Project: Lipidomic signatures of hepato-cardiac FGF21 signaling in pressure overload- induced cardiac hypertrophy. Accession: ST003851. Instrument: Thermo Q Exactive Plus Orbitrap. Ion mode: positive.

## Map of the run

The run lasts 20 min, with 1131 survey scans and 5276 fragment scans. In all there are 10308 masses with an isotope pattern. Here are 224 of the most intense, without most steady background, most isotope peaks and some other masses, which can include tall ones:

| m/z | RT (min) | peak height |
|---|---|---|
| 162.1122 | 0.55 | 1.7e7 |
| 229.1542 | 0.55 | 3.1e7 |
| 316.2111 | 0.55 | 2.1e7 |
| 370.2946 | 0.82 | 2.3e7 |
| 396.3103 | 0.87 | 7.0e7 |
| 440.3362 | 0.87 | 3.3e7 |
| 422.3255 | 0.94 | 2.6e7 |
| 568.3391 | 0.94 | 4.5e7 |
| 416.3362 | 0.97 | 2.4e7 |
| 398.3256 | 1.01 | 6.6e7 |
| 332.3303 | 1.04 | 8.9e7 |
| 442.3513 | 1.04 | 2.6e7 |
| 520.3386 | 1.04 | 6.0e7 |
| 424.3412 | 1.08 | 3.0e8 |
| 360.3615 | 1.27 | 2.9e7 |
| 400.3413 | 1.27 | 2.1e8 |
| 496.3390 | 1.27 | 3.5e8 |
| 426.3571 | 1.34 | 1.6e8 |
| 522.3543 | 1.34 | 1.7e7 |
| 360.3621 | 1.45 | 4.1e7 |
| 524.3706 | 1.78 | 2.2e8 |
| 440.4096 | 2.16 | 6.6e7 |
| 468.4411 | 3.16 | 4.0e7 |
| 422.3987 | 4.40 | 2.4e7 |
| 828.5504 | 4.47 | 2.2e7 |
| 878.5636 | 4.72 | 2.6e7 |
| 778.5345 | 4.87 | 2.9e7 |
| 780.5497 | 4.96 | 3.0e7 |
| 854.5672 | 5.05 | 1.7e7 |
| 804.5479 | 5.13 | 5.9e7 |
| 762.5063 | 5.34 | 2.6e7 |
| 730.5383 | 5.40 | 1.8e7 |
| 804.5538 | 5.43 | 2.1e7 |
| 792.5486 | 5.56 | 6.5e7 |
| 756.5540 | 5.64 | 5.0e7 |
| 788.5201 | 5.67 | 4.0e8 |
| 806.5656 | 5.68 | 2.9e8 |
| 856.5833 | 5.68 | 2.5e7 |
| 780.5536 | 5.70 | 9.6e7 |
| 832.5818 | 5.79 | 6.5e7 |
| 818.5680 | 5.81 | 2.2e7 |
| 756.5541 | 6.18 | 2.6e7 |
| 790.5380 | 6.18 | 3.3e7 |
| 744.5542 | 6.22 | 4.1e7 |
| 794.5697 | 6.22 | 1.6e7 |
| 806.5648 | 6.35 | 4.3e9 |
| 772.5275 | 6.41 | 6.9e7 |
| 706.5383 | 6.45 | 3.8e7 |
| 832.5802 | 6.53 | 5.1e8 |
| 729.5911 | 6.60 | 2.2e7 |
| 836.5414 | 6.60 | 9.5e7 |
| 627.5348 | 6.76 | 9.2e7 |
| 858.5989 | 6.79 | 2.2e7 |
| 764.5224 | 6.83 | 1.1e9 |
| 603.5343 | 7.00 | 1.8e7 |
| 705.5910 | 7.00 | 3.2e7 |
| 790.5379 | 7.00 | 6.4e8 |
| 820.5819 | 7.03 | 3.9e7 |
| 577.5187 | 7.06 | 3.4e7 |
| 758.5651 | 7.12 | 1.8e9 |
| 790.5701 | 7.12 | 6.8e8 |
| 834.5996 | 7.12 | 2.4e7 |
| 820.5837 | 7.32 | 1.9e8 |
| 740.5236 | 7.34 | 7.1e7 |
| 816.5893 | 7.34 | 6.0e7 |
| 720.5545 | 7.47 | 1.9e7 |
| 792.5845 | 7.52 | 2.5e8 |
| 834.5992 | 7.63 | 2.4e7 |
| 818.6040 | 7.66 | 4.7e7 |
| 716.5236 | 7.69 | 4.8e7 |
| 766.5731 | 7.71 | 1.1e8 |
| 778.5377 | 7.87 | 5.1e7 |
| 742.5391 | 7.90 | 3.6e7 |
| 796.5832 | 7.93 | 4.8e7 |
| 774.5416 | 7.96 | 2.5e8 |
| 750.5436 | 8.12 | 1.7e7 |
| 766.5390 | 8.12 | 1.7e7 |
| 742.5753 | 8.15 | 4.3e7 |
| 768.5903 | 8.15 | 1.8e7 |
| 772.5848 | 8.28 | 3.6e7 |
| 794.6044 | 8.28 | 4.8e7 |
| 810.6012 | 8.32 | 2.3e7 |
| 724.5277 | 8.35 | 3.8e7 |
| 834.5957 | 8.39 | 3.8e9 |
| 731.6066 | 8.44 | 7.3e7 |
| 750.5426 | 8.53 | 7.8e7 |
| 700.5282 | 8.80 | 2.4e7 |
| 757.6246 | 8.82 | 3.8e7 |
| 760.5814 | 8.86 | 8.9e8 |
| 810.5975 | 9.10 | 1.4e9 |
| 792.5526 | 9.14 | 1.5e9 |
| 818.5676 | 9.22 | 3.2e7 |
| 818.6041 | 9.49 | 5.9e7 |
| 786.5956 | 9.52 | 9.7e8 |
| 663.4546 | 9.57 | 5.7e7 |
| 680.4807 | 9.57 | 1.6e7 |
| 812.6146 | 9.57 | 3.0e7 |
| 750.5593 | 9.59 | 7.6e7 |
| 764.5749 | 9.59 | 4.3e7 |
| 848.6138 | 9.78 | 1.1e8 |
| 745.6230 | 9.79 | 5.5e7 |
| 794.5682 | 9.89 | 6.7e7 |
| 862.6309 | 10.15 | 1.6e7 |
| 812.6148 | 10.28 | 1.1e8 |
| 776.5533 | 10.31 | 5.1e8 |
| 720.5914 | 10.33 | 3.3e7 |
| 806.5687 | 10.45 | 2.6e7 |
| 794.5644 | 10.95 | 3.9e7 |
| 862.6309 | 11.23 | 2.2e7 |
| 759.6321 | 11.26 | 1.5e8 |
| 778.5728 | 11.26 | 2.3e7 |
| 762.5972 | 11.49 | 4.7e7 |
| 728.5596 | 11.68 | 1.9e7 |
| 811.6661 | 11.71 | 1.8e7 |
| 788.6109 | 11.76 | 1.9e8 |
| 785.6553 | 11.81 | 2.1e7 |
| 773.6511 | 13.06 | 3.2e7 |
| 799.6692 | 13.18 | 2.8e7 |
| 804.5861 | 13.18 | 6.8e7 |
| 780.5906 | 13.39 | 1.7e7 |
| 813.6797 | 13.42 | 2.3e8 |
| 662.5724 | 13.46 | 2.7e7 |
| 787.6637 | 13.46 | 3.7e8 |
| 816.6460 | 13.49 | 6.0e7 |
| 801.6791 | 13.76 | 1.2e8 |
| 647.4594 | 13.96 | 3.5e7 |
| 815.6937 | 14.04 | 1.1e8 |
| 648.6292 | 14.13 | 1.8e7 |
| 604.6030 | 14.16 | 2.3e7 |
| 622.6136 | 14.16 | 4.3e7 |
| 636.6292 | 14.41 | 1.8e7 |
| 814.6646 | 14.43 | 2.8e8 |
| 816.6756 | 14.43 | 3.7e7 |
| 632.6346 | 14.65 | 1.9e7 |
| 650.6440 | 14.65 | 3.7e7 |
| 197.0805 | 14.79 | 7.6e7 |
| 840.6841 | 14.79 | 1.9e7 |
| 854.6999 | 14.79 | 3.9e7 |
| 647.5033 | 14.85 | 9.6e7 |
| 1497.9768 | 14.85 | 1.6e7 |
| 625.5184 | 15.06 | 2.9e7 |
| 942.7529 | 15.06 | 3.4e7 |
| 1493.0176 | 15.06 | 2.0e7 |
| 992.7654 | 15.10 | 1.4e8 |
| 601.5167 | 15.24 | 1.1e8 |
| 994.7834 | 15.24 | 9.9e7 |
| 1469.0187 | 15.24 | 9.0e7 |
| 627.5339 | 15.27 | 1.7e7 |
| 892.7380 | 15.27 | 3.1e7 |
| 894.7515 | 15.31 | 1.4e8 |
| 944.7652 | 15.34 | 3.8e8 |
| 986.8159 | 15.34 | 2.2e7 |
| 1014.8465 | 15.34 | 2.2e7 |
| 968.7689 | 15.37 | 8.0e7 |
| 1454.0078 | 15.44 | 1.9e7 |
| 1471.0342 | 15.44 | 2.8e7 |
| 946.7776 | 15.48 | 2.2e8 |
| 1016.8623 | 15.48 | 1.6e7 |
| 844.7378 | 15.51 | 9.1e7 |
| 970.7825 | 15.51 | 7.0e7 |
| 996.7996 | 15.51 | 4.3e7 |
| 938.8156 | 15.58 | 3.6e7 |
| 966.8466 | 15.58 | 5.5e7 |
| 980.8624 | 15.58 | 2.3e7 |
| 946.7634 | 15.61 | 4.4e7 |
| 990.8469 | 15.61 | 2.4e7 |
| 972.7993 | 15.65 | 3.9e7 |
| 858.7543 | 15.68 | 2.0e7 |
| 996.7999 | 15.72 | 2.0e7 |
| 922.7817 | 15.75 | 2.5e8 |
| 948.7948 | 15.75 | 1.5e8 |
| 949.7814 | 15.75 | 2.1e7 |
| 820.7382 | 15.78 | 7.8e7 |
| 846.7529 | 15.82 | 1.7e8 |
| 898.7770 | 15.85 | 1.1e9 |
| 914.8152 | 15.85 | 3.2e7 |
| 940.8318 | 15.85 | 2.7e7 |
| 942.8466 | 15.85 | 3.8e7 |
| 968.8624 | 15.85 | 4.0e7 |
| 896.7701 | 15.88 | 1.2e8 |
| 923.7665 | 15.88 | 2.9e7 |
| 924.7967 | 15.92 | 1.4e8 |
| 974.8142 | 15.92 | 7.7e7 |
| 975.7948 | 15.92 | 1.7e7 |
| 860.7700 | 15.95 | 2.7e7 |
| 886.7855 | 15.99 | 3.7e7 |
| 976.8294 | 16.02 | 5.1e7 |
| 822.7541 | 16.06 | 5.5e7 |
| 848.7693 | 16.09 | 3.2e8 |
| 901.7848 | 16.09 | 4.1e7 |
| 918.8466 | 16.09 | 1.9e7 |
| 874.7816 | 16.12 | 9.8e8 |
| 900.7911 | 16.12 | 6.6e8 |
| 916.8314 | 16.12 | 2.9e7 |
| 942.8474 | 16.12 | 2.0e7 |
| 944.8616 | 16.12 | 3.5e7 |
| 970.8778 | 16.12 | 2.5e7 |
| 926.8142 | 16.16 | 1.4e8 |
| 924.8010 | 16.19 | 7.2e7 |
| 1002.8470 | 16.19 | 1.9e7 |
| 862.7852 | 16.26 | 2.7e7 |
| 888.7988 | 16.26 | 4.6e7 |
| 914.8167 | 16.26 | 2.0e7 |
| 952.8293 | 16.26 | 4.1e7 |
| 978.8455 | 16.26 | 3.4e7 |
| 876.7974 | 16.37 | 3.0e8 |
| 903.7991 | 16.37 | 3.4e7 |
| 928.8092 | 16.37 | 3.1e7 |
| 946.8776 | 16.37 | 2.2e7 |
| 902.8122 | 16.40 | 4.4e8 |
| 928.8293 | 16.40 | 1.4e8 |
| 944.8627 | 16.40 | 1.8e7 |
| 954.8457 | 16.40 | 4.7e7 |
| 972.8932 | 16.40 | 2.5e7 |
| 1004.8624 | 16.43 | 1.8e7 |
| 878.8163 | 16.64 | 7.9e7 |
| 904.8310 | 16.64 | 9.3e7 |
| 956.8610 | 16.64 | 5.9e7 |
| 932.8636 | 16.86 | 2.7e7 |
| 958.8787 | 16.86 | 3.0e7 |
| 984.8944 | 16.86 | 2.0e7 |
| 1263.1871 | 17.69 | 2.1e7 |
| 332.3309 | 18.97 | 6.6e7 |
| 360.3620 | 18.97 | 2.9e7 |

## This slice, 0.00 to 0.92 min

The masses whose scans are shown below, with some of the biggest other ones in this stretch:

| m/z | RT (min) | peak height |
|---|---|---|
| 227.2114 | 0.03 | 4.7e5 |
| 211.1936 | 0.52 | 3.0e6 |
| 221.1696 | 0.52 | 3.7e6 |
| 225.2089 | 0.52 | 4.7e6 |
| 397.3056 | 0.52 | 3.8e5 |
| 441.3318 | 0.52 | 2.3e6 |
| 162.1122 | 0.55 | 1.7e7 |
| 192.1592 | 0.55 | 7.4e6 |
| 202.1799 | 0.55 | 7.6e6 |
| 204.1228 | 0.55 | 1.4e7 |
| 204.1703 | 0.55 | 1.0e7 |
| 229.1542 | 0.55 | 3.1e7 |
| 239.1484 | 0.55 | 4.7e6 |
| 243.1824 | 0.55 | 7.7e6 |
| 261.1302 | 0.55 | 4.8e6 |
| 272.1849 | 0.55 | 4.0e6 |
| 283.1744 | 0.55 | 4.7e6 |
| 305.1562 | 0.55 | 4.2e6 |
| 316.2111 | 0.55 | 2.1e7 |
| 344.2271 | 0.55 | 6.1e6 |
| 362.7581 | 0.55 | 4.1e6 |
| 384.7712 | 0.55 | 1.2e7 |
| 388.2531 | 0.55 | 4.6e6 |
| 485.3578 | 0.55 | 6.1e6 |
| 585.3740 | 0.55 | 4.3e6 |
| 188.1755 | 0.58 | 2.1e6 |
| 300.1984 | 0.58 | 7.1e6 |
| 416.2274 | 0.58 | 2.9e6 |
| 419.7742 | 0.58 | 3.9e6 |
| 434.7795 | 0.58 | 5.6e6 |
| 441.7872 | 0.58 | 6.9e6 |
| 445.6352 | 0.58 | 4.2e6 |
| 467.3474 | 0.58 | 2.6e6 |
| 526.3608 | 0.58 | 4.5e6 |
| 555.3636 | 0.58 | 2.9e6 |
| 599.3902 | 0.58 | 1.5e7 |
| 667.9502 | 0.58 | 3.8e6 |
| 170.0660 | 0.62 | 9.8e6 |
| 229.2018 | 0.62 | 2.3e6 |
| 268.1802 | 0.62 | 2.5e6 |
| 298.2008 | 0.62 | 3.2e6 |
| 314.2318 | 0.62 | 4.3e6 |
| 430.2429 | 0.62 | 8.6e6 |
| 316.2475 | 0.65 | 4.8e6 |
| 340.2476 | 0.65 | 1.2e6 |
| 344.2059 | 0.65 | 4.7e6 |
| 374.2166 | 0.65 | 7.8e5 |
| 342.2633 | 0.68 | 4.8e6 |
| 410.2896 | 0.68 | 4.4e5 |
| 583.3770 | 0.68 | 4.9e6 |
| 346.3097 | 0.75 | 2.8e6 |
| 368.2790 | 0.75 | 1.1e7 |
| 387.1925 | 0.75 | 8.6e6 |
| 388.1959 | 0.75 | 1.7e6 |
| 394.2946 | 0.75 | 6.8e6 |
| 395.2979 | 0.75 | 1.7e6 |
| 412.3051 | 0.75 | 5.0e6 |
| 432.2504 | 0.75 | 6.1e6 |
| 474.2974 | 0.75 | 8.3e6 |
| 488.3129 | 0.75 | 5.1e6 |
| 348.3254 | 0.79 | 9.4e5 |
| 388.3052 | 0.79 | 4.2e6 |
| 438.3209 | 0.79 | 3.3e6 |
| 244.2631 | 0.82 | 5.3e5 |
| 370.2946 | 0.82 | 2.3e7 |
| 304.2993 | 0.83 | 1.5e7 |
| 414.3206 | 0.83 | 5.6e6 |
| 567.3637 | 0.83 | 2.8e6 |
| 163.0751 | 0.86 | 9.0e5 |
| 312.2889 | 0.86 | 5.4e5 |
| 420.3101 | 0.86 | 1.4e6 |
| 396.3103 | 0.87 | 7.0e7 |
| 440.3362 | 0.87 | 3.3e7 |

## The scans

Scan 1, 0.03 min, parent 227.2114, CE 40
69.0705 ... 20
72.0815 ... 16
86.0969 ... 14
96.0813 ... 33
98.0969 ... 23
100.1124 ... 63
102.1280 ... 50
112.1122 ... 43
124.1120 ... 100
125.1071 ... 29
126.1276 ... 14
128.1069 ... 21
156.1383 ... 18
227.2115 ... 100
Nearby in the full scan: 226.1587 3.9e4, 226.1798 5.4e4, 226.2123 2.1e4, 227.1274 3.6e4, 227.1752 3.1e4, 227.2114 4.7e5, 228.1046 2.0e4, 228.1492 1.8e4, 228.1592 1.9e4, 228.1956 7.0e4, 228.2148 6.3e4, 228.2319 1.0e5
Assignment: Ion C13H27N2O+, likely [M+H]+ of C13H26N2O; structure open.
Fragment ions:
- m/z 227.2115 C13H27N2O+ (precursor)
- m/z 156.1383 C9H18NO+ loss of C4H9N
- m/z 128.1069 C7H14NO+ loss of C6H13N
- m/z 126.1276 C8H16N+
- m/z 125.1071 C7H13N2+
- m/z 124.1120 C8H14N+
- m/z 112.1122 C7H14N+
- m/z 102.1280 C6H16N+
- m/z 100.1124 C6H14N+
- m/z 98.0969 C6H12N+
- m/z 96.0813 C6H10N+
- m/z 86.0969 C5H12N+
- m/z 72.0815 C4H10N+
- m/z 69.0705 C5H9+

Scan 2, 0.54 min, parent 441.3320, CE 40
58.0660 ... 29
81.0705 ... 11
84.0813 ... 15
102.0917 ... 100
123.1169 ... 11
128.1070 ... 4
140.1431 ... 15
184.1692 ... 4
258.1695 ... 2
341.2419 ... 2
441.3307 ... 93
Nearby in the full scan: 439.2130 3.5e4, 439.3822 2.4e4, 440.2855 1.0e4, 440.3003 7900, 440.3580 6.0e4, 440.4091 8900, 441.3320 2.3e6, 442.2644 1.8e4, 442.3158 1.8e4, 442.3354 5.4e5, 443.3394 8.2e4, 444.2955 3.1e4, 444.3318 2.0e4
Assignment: Composition C24H45N2O5+; not identified further. Likely class: Piperidines.
Fragment ions:
- m/z 441.3307 C24H45N2O5+ (precursor)
- m/z 140.1431 C9H18N+
- m/z 128.1070 C7H14NO+
- m/z 123.1169 C9H15+
- m/z 102.0917 C5H12NO+
- m/z 84.0813 C5H10N+
- m/z 81.0705 C6H9+
- m/z 58.0660 C3H8N+

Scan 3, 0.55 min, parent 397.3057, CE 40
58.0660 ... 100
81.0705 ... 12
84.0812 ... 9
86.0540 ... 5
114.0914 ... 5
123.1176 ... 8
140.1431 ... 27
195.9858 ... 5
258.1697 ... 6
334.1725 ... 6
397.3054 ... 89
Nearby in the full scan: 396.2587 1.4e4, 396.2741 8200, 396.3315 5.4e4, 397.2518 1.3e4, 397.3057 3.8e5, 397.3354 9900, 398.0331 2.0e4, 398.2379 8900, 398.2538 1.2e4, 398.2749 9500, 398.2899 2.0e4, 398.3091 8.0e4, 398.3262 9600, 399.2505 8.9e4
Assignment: Ion C22H41N2O4+, likely [M+H]+ of C22H40N2O4; structure open.
Ranked candidates for C22H40N2O4 [M+H]+:
- 0.22 bis(2,2,6,6-tetramethylpiperidin-4-yl) butanedioate, CC1(C)CC(OC(=O)CCC(=O)OC2CC(C)(C)NC(C)(C)C2)CC(C)(C)N1
- 0.07 CC(C(=O)OC1CC(C)(C)NC(C)(C)C1)C(=O)OC1CC(C)(C)NC(C)(C)C1
- 0.04 CC1(C)CC(OC(=O)C(CC(=O)O)C2CC(C)(C)NC(C)(C)C2)CC(C)(C)N1
- 0.67 something else
Fragment ions:
- m/z 397.3054 C22H41N2O4+ (precursor)
- m/z 258.1697 C13H24NO4+
- m/z 140.1431 C9H18N+
- m/z 123.1176 C9H15+
- m/z 114.0914 C6H12NO+
- m/z 84.0812 C5H10N+
- m/z 81.0705 C6H9+
- m/z 58.0660 C3H8N+

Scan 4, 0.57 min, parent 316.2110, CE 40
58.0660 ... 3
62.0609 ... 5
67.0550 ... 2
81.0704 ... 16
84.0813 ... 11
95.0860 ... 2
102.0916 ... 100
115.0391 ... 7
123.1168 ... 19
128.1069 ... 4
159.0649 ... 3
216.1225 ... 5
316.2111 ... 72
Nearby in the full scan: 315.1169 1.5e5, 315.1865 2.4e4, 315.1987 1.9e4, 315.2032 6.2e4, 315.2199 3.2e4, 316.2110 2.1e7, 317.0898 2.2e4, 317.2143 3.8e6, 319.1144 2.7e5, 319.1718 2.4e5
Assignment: Ion C16H30NO5+, likely [M+H]+ of C16H29NO5; structure open. Likely class: Fatty Acyls.
Ranked candidates for C16H29NO5 [M+H]+:
- 0.11 COC(=O)CCC(=O)OCCN1C(C)(C)CC(O)CC1(C)C
- 0.03 CC1(C)CC(OC(=O)CCCC(=O)O)CC(C)(C)N1CCO (in silico)
- 0.03 COC(=O)CCC(=O)OC1CC(C)(C)N(CCO)C(C)(C)C1 (in silico)
- 0.83 something else
Fragment ions:
- m/z 316.2111 C16H30NO5+ (precursor)
- m/z 216.1225 C10H18NO4+
- m/z 128.1069 C7H14NO+
- m/z 123.1168 C9H15+
- m/z 115.0391 C5H7O3+
- m/z 102.0916 C5H12NO+
- m/z 84.0813 C5H10N+
- m/z 81.0704 C6H9+
- m/z 62.0609 C2H8NO+

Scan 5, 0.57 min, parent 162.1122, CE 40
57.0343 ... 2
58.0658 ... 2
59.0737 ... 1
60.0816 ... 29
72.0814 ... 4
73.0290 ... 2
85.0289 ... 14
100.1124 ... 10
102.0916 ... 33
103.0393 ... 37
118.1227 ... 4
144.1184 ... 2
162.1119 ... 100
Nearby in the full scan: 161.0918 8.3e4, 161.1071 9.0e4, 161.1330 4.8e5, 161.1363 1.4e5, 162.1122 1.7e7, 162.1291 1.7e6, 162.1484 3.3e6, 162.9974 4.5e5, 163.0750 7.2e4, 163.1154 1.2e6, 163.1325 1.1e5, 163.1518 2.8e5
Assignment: Composition C7H16NO3+; not identified further.
Fragment ions:
- m/z 162.1119 C7H16NO3+ (precursor)
- m/z 118.1227 C6H16NO+ loss of CO2
- m/z 103.0393 C4H7O3+ loss of C3H9N
- m/z 102.0916 C5H12NO+ loss of C2H4O2
- m/z 100.1124 C6H14N+ loss of CH2O3
- m/z 85.0289 C4H5O2+
- m/z 73.0290 C3H5O2+ loss of C4H11NO
- m/z 72.0814 C4H10N+ loss of C3H6O3
- m/z 60.0816 C3H10N+
- m/z 58.0658 C3H8N+
- m/z 57.0343 C3H5O+

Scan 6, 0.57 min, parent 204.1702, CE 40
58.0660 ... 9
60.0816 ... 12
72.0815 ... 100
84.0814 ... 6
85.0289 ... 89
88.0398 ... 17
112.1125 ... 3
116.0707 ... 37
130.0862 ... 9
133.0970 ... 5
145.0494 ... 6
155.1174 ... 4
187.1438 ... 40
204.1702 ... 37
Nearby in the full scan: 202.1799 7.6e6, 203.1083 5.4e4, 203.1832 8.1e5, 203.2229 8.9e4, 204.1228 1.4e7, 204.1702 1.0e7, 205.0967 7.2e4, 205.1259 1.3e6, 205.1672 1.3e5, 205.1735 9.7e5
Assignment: Ion C9H22N3O2+, likely [M+H]+ of C9H21N3O2; structure open.
Ranked candidates for C9H21N3O2 [M+H]+:
- 0.13 NCCCCNCCCNC(=O)CO (in silico)
- 0.10 NCCCNCCCCNC(=O)CO (in silico)
- 0.77 something else
Fragment ions:
- m/z 204.1702 C9H22N3O2+ (precursor)
- m/z 187.1438 C9H19N2O2+ loss of NH3
- m/z 155.1174 C8H15N2O+
- m/z 133.0970 C5H13N2O2+ loss of C4H9N
- m/z 130.0862 C6H12NO2+ loss of C3H10N2
- m/z 116.0707 C5H10NO2+ loss of C4H12N2
- m/z 88.0398 C3H6NO2+
- m/z 85.0289 C4H5O2+
- m/z 84.0814 C5H10N+
- m/z 72.0815 C4H10N+
- m/z 60.0816 C3H10N+
- m/z 58.0660 C3H8N+

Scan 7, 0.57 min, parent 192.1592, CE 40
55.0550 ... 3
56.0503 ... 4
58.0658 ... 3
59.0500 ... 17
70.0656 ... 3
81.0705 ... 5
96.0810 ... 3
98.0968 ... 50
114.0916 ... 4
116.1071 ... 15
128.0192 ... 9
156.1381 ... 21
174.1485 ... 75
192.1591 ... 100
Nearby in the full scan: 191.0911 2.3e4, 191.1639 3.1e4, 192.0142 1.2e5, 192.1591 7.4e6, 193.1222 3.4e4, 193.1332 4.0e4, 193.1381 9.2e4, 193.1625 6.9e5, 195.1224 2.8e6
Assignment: [M+H]+, C9H21NO3, CC(O)CN(CC(C)O)CC(C)O, Triisopropanolamine [level 2].
Fragment ions:
- m/z 192.1591 C9H22NO3+ (precursor)
- m/z 174.1485 C9H20NO2+ loss of H2O
- m/z 156.1381 C9H18NO+ loss of 2 H2O
- m/z 116.1071 C6H14NO+ loss of C3H8O2
- m/z 114.0916 C6H12NO+
- m/z 98.0968 C6H12N+
- m/z 96.0810 C6H10N+
- m/z 81.0705 C6H9+
- m/z 59.0500 C3H7O+

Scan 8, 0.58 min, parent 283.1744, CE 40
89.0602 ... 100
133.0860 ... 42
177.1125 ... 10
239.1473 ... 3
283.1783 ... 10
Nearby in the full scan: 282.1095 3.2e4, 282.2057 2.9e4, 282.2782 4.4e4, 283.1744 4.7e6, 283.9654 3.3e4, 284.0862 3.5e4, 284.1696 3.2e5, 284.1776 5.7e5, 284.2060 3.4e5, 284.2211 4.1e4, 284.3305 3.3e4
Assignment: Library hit: Hexaethylene glycol; C12H26O7; [M+H]+; OCCOCCOCCOCCOCCOCCO. Class: Organic oxygen compounds > Organooxygen compounds.
Fragment ions:
- m/z 283.1783 C12H27O7+ (precursor)
- m/z 177.1125 C8H17O4+
- m/z 133.0860 C6H13O3+
- m/z 89.0602 C4H9O2+

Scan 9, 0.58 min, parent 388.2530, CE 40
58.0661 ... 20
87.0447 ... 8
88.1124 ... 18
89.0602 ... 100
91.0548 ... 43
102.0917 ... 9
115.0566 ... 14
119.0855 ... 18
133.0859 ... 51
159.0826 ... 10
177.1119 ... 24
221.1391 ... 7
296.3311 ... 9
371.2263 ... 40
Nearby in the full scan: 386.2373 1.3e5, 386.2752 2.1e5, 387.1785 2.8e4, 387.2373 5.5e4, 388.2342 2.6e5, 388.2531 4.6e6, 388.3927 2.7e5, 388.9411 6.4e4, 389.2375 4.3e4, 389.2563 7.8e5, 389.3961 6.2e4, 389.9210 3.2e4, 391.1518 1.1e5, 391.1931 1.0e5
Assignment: Composition C16H38NO9+; not identified further.
Fragment ions:
- m/z 177.1119 C8H17O4+
- m/z 133.0859 C6H13O3+
- m/z 119.0855 C9H11+
- m/z 91.0548 C7H7+
- m/z 89.0602 C4H9O2+
- m/z 87.0447 C4H7O2+

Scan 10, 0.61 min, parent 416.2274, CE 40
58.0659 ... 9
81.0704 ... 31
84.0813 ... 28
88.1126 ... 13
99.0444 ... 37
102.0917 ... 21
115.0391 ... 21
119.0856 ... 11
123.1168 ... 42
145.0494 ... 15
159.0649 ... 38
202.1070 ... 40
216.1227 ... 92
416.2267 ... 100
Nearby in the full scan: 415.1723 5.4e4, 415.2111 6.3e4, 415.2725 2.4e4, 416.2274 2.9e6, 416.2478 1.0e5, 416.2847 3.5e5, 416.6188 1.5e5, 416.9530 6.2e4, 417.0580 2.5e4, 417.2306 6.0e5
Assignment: Ion C20H34NO8+, likely [M+H]+ of C20H33NO8; structure open.
Fragment ions:
- m/z 416.2267 C20H34NO8+ (precursor)
- m/z 216.1227 C10H18NO4+
- m/z 202.1070 C9H16NO4+
- m/z 159.0649 C7H11O4+
- m/z 145.0494 C6H9O4+
- m/z 123.1168 C9H15+
- m/z 119.0856 C9H11+
- m/z 115.0391 C5H7O3+
- m/z 102.0917 C5H12NO+
- m/z 99.0444 C5H7O2+
- m/z 88.1126 C5H14N+
- m/z 84.0813 C5H10N+
- m/z 81.0704 C6H9+
- m/z 58.0659 C3H8N+

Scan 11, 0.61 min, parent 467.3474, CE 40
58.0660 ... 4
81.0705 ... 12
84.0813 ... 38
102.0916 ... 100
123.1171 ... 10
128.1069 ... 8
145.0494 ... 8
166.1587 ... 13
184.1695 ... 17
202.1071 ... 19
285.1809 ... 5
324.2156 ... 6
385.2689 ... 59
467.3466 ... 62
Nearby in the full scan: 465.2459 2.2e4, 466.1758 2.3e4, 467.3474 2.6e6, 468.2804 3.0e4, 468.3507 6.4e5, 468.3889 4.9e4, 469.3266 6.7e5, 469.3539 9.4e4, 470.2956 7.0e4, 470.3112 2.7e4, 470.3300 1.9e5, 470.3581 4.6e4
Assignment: Composition C26H47N2O5+; not identified further. Another ion of the same compound would help confirm this.
Fragment ions:
- m/z 467.3466 C26H47N2O5+ (precursor)
- m/z 385.2689 C20H37N2O5+ loss of C6H10
- m/z 285.1809 C14H25N2O4+
- m/z 202.1071 C9H16NO4+
- m/z 184.1695 C11H22NO+
- m/z 166.1587 C11H20N+
- m/z 145.0494 C6H9O4+
- m/z 128.1069 C7H14NO+
- m/z 123.1171 C9H15+
- m/z 102.0916 C5H12NO+
- m/z 84.0813 C5H10N+
- m/z 81.0705 C6H9+
- m/z 58.0660 C3H8N+

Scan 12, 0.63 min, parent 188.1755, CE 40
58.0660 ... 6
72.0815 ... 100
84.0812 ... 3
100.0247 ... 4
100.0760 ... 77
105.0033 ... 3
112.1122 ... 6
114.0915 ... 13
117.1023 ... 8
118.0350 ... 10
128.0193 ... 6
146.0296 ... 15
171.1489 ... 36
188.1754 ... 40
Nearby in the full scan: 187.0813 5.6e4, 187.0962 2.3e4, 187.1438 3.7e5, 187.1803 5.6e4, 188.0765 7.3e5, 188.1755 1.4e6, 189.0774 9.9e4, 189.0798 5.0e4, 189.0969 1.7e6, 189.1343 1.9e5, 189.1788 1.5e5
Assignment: [M+H]+, C9H21N3O, CC(=O)NCCCNCCCCN, N1-Acetylspermidine [level 2]. Compound class: Carboximidic acids and derivatives.
Fragment ions:
- m/z 188.1754 C9H22N3O+ (precursor)
- m/z 171.1489 C9H19N2O+ loss of NH3
- m/z 117.1023 C5H13N2O+ loss of C4H9N
- m/z 114.0915 C6H12NO+ loss of C3H10N2
- m/z 112.1122 C7H14N+ loss of C2H8N2O
- m/z 100.0760 C5H10NO+ loss of C4H12N2
- m/z 84.0812 C5H10N+
- m/z 72.0815 C4H10N+
- m/z 58.0660 C3H8N+

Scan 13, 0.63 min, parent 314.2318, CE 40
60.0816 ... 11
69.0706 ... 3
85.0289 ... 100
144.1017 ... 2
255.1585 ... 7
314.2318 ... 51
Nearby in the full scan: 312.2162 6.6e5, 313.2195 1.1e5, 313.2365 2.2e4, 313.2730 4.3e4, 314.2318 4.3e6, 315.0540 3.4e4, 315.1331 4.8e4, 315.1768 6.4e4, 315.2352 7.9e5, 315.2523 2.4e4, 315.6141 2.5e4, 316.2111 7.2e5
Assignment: CAR 10:1, C17H32NO4, [M]+ (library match).
Fragment ions:
- m/z 314.2318 C17H32NO4+ (precursor)
- m/z 255.1585 C14H23O4+ loss of C3H9N
- m/z 85.0289 C4H5O2+
- m/z 60.0816 C3H10N+

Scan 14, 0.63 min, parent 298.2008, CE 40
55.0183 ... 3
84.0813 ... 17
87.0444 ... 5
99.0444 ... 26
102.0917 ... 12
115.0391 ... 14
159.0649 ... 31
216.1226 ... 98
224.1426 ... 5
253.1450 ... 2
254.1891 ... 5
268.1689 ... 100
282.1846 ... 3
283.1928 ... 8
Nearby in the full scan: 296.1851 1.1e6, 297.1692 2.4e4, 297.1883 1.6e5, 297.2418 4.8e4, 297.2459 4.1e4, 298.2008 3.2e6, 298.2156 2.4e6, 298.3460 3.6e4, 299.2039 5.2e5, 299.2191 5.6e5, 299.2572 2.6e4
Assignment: Ion formula probably C16H28NO4+.
Fragment ions:
- m/z 268.1689 C15H24O4+•
- m/z 216.1226 C10H18NO4+ loss of C6H10
- m/z 159.0649 C7H11O4+
- m/z 115.0391 C5H7O3+
- m/z 102.0917 C5H12NO+
- m/z 99.0444 C5H7O2+
- m/z 87.0444 C4H7O2+
- m/z 84.0813 C5H10N+

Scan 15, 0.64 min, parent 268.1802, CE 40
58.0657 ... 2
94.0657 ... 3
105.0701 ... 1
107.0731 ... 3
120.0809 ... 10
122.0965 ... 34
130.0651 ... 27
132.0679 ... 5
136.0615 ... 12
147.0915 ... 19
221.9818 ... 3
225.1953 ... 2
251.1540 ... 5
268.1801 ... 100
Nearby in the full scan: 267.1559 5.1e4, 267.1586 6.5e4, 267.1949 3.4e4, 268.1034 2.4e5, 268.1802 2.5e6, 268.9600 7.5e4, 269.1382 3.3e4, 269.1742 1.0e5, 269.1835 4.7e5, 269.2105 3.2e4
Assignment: Ion C17H22N3+, likely [M+H]+ of C17H21N3; structure open.
Fragment ions:
- m/z 268.1801 C17H22N3+ (precursor)
- m/z 251.1540 C17H19N2+ loss of NH3
- m/z 147.0915 C9H11N2+
- m/z 130.0651 C9H8N+
- m/z 122.0965 C8H12N+
- m/z 120.0809 C8H10N+
- m/z 105.0701 C8H9+
- m/z 94.0657 C6H8N+
- m/z 58.0657 C3H8N+

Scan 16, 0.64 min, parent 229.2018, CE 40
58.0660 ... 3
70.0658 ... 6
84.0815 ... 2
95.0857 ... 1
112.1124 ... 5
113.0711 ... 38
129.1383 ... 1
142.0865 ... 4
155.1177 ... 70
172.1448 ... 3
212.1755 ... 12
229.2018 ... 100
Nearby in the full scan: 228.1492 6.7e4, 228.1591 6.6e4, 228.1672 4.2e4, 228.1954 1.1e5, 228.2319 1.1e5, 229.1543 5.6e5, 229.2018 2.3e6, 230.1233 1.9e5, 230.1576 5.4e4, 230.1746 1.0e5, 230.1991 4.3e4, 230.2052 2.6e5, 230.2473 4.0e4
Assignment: Ion C11H25N4O+, likely [M+H]+ of C11H24N4O; structure open.
Ranked candidates for C11H24N4O [M+H]+:
- 0.15 NCCCNCCCCN1CCCNC1=O (in silico)
- 0.03 N-(3-aminopropyl)-N'-(3-isocyanatopropyl)butane-1,4-diamine, NCCCNCCCCNCCCN=C=O
- 0.82 something else
Fragment ions:
- m/z 229.2018 C11H25N4O+ (precursor)
- m/z 212.1755 C11H22N3O+ loss of NH3
- m/z 155.1177 C8H15N2O+ loss of C3H10N2
- m/z 113.0711 C5H9N2O+
- m/z 112.1124 C7H14N+
- m/z 70.0658 C4H8N+
- m/z 58.0660 C3H8N+

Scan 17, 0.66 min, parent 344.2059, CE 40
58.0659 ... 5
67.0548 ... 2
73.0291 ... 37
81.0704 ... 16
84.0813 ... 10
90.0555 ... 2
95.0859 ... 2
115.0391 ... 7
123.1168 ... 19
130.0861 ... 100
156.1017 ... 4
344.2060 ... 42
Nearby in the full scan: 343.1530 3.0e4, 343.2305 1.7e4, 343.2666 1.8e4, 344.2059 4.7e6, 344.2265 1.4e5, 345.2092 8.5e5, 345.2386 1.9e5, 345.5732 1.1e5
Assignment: Composition C17H30NO6+; not identified further.
Fragment ions:
- m/z 344.2060 C17H30NO6+ (precursor)
- m/z 156.1017 C8H14NO2+
- m/z 130.0861 C6H12NO2+
- m/z 123.1168 C9H15+
- m/z 115.0391 C5H7O3+
- m/z 84.0813 C5H10N+
- m/z 81.0704 C6H9+
- m/z 73.0291 C3H5O2+
- m/z 58.0659 C3H8N+

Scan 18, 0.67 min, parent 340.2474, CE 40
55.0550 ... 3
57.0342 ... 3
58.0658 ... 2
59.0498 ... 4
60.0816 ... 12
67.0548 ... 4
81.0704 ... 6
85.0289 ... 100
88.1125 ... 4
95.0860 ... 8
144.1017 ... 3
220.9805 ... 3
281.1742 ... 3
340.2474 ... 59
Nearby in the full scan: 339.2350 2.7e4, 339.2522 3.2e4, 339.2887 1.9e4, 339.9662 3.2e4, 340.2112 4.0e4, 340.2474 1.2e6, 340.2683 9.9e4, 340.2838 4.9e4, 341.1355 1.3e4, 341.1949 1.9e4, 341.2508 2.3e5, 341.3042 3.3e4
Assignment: CAR 12:2, C19H33NO4, [M+H]+; acylcarnitine by its class-specific fragments.
Fragment ions:
- m/z 340.2474 C19H34NO4+ (precursor)
- m/z 95.0860 C7H11+
- m/z 88.1125 C5H14N+
- m/z 85.0289 C4H5O2+
- m/z 81.0704 C6H9+
- m/z 60.0816 C3H10N+

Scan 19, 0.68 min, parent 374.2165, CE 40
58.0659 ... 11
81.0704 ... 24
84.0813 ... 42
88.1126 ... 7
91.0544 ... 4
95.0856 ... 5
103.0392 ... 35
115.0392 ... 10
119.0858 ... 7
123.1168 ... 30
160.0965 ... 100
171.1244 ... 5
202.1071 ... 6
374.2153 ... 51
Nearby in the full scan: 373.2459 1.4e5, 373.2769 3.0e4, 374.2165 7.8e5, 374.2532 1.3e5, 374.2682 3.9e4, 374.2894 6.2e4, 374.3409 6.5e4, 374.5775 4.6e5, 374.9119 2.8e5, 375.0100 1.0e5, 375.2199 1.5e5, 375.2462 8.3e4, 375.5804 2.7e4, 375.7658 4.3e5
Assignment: Tentative formulas, best first: C18H32NO7+, score 0.83. Under C18H32NO7+: assigned ions: 202.1071 C9H16NO4+, 160.0965 C7H14NO3+, 123.1168 C9H15+, 119.0858 C9H11+, 115.0392 C5H7O3+, 103.0392 C4H7O3+, 95.0856 C7H11+, 91.0544 C7H7+, 81.0704 C6H9+. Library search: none. The spectrum may be mixed.

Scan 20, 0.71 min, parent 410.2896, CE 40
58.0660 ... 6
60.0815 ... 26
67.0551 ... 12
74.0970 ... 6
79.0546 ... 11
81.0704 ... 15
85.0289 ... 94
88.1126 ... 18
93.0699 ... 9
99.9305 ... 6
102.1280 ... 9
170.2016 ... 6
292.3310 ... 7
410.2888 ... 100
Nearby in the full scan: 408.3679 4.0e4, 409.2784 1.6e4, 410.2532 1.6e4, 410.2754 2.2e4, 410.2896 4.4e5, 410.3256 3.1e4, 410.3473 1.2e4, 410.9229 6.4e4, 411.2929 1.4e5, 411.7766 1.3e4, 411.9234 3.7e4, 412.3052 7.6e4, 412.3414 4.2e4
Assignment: Fragments are those of a acylcarnitine. Mass fits CAR 16:3;O, C23H39NO5, as [M+H]+.
Fragment ions:
- m/z 410.2888 C23H40NO5+ (precursor)
- m/z 102.1280 C6H16N+
- m/z 93.0699 C7H9+
- m/z 88.1126 C5H14N+
- m/z 85.0289 C4H5O2+
- m/z 81.0704 C6H9+
- m/z 79.0546 C6H7+
- m/z 74.0970 C4H12N+
- m/z 67.0551 C5H7+
- m/z 60.0815 C3H10N+
- m/z 58.0660 C3H8N+

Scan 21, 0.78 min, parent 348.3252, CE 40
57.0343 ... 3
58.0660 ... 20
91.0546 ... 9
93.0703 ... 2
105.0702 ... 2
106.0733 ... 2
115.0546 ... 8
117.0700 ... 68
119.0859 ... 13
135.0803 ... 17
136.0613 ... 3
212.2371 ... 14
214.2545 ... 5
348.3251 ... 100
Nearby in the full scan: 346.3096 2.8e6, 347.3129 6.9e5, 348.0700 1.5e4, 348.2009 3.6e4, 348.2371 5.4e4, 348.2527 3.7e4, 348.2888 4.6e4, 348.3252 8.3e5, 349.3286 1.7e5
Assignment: Composition C23H42NO+; not identified further. Likely class: Benzene and substituted derivatives.
Ranked candidates for C23H42NO [M]+:
- 0.23 CCCCCCCCCCCC[N+](C)(C)C(C)C(O)c1ccccc1
- 0.77 something else
Fragment ions:
- m/z 348.3251 C23H42NO+ (precursor)
- m/z 214.2545 C14H32N+
- m/z 212.2371 C14H30N+
- m/z 135.0803 C9H11O+
- m/z 119.0859 C9H11+
- m/z 117.0700 C9H9+
- m/z 115.0546 C9H7+
- m/z 91.0546 C7H7+
- m/z 58.0660 C3H8N+
- m/z 57.0343 C3H5O+

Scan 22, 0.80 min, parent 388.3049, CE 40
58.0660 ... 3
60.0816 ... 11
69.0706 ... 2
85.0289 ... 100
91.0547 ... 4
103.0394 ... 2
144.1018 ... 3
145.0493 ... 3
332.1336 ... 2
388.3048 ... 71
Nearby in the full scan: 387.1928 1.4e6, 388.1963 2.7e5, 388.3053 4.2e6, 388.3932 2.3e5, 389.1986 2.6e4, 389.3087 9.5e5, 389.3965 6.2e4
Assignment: Fragments are those of a acylcarnitine. Mass fits CAR 14:0;O, C21H41NO5, as [M+H]+.
Fragment ions:
- m/z 388.3048 C21H42NO5+ (precursor)
- m/z 91.0547 C7H7+
- m/z 85.0289 C4H5O2+
- m/z 60.0816 C3H10N+

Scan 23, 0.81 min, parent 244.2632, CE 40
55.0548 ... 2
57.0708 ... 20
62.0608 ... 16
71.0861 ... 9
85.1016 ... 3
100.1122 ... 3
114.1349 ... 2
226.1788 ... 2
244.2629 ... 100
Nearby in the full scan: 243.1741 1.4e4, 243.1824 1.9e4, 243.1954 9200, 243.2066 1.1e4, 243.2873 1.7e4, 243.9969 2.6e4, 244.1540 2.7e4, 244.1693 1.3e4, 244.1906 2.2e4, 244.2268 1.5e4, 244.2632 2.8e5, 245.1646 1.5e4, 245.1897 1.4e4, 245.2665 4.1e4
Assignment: Ion C15H34NO+, likely [M+H]+ of C15H33NO; structure open.
Ranked candidates for C15H33NO [M+H]+:
- 0.16 2-(tridecan-2-ylamino)ethanol, CCCCCCCCCCCC(C)NCCO
- 0.84 something else
Fragment ions:
- m/z 244.2629 C15H34NO+ (precursor)
- m/z 100.1122 C6H14N+
- m/z 85.1016 C6H13+
- m/z 71.0861 C5H11+
- m/z 62.0608 C2H8NO+
- m/z 57.0708 C4H9+
- m/z 55.0548 C4H7+

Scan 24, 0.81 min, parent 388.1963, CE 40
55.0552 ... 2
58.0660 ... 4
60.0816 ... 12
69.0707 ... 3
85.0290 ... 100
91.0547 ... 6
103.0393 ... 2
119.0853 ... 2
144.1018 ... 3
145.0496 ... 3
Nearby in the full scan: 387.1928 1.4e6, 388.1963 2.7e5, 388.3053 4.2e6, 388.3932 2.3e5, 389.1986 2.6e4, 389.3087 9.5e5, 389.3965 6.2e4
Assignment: Ion formula probably C18H30NO8+. Likely class: Fatty Acyls. The spectrum may be mixed.
Fragment ions:
- m/z 91.0547 C7H7+
- m/z 85.0290 C4H5O2+
- m/z 60.0816 C3H10N+

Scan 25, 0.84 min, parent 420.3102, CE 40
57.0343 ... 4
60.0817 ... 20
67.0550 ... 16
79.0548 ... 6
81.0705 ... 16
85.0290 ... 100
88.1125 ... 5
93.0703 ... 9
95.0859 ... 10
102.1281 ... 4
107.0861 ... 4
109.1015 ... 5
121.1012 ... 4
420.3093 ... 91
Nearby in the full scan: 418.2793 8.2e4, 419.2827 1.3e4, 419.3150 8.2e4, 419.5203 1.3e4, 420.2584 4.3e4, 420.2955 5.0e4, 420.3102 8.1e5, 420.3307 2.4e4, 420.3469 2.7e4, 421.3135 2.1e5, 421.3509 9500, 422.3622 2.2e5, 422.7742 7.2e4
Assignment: Lipid: CAR 18:4 (C25H41NO4, [M+H]+).
Fragment ions:
- m/z 420.3093 C25H42NO4+ (precursor)
- m/z 121.1012 C9H13+
- m/z 109.1015 C8H13+
- m/z 107.0861 C8H11+
- m/z 102.1281 C6H16N+
- m/z 95.0859 C7H11+
- m/z 93.0703 C7H9+
- m/z 88.1125 C5H14N+
- m/z 85.0290 C4H5O2+
- m/z 81.0705 C6H9+
- m/z 79.0548 C6H7+
- m/z 67.0550 C5H7+
- m/z 60.0817 C3H10N+
- m/z 57.0343 C3H5O+

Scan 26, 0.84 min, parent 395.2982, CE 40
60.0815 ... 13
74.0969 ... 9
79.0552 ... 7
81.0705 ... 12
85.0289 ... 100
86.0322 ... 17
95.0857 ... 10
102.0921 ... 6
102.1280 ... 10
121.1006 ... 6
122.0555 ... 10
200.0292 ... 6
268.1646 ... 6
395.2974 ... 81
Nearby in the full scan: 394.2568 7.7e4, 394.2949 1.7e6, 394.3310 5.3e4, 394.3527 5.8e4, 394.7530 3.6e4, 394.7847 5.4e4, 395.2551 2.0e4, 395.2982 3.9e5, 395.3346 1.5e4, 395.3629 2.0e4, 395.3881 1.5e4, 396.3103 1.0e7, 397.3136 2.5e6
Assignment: Composition C23H40NO4+; not identified further. Likely class: Fatty Acyls. The selected precursor is its M+1 isotope peak.

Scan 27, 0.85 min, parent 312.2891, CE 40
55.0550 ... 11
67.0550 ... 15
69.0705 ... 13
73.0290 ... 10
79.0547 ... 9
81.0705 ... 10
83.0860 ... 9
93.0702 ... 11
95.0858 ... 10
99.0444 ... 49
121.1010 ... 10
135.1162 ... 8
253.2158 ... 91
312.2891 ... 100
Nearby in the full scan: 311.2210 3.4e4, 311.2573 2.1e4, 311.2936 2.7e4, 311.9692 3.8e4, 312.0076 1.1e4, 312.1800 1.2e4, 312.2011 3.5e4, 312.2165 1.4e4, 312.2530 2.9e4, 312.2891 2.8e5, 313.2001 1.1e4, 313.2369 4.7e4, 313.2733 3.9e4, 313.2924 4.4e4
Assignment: Ion C19H38NO2+, likely [M]+ of C19H38NO2; structure open. Likely class: Organonitrogen compounds.
Fragment ions:
- m/z 312.2891 C19H38NO2+ (precursor)
- m/z 253.2158 C16H29O2+ loss of C3H9N
- m/z 121.1010 C9H13+
- m/z 99.0444 C5H7O2+
- m/z 95.0858 C7H11+
- m/z 93.0702 C7H9+
- m/z 83.0860 C6H11+
- m/z 81.0705 C6H9+
- m/z 79.0547 C6H7+
- m/z 73.0290 C3H5O2+
- m/z 69.0705 C5H9+
- m/z 67.0550 C5H7+
- m/z 55.0550 C4H7+

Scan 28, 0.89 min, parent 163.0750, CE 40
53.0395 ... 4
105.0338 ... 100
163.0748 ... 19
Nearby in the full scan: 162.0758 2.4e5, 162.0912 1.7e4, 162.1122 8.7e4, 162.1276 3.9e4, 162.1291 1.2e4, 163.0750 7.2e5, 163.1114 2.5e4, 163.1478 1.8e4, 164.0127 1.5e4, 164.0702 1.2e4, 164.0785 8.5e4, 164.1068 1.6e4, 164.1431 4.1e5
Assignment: Composition C10H11O2+; not identified further.
Fragment ions:
- m/z 163.0748 C10H11O2+ (precursor)
- m/z 105.0338 C7H5O+ loss of C3H6O
- m/z 53.0395 C4H5+

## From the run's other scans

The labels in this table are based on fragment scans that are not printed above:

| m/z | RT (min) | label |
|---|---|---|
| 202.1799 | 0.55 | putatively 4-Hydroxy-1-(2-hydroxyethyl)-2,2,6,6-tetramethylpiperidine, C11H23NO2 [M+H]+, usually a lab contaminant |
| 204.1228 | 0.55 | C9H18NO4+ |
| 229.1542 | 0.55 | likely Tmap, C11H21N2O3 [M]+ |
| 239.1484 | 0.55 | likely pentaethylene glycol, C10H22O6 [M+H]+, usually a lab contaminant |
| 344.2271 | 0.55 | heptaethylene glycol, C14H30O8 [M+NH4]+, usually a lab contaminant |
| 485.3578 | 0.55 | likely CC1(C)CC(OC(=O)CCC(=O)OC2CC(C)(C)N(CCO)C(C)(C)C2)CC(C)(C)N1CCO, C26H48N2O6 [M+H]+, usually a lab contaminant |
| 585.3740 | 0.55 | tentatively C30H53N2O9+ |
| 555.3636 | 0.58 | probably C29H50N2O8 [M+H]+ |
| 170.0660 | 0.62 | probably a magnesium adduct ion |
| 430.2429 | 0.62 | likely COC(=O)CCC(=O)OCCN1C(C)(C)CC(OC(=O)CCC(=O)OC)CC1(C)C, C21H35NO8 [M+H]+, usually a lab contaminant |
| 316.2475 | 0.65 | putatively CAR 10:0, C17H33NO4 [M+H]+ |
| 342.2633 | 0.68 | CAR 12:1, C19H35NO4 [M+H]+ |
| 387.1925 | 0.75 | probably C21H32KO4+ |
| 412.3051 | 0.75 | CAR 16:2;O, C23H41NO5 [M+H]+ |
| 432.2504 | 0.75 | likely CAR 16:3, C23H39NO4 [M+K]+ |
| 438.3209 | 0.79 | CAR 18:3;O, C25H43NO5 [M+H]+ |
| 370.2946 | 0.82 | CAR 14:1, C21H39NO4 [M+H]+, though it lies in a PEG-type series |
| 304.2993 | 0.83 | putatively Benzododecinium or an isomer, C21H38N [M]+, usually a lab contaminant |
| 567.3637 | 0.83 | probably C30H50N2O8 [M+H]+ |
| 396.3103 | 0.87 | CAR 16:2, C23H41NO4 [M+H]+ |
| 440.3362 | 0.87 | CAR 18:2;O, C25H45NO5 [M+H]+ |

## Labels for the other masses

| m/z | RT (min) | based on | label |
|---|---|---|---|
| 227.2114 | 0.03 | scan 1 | probably C13H26N2O [M+H]+ |
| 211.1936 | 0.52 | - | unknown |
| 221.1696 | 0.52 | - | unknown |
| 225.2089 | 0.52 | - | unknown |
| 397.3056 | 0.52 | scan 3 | probably C22H40N2O4 [M+H]+ |
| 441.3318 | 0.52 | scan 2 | C24H45N2O5+ |
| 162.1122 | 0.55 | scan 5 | C7H16NO3+ |
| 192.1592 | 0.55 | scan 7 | putatively Triisopropanolamine, C9H21NO3 [M+H]+, usually a lab contaminant |
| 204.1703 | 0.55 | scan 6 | probably C9H21N3O2 [M+H]+ |
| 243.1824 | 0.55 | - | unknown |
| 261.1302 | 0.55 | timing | probably [M+Na]+ of the molecule that gives 239.1484 (likely pentaethylene glycol), usually a lab contaminant |
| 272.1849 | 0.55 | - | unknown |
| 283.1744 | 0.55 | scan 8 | putatively Hexaethylene glycol, C12H26O7 [M+H]+, usually a lab contaminant |
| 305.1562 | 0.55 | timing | probably [M+Na]+ of the molecule that gives 283.1744 (putatively Hexaethylene glycol), usually a lab contaminant |
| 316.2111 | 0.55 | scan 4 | probably C16H29NO5 [M+H]+ |
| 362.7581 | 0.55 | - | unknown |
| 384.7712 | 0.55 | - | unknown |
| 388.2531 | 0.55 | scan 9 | C16H38NO9+, in a PEG-type series, so probably a contaminant |
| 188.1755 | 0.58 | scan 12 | putatively N1-Acetylspermidine, C9H21N3O [M+H]+ |
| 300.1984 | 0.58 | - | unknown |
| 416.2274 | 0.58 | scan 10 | probably C20H33NO8 [M+H]+ |
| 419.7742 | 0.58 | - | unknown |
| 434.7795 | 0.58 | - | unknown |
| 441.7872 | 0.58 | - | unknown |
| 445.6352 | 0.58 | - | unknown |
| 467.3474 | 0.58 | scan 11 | probably C26H47N2O5+ |
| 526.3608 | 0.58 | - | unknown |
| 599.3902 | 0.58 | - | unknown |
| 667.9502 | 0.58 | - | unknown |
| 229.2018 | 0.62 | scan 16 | probably C11H24N4O [M+H]+ |
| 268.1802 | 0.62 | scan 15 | probably C17H21N3 [M+H]+ |
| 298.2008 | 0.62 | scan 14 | tentatively C16H28NO4+ |
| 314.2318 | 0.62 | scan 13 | putatively CAR 10:1, C17H32NO4 [M]+ |
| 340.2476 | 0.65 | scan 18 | CAR 12:2, C19H33NO4 [M+H]+ |
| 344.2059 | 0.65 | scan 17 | C17H30NO6+ |
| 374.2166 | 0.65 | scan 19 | unknown |
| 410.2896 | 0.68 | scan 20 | CAR 16:3;O, C23H39NO5 [M+H]+ |
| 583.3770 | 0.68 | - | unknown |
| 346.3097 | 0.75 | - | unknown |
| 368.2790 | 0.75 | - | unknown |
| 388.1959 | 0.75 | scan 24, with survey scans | probably an isotope peak of 387.1925, and not the ion that its scan alone suggests |
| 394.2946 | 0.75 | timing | probably [M+H]+ of the molecule that gives 432.2504 (likely CAR 16:3) |
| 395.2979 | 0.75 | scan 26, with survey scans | probably an isotope peak of 394.2946 |
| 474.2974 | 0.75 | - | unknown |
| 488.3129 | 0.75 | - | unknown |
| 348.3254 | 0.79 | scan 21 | C23H42NO+ |
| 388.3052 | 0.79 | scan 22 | CAR 14:0;O, C21H41NO5 [M+H]+ |
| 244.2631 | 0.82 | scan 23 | probably C15H33NO [M+H]+ |
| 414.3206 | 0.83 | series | probably a PEG-type polymer or detergent, one of a series 44.026 Da apart in neutral mass |
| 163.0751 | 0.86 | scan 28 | C10H11O2+ |
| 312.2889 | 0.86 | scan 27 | probably C19H38NO2 [M]+ |
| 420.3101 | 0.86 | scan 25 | CAR 18:4, C25H41NO4 [M+H]+ |

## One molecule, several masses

- At 0.55 min, 2 masses probably come from one molecule, putatively Hexaethylene glycol (C12H26O7), usually a lab contaminant: 283.1744 [M+H]+ and 305.1562 [M+Na]+.
- At 0.55 min, 2 masses probably come from one molecule, likely pentaethylene glycol (C10H22O6), usually a lab contaminant: 239.1484 [M+H]+ and 261.1302 [M+Na]+.
- At 0.75 min, 2 masses probably come from one molecule, likely CAR 16:3 (C23H39NO4): 432.2504 [M+K]+ and 394.2946 [M+H]+.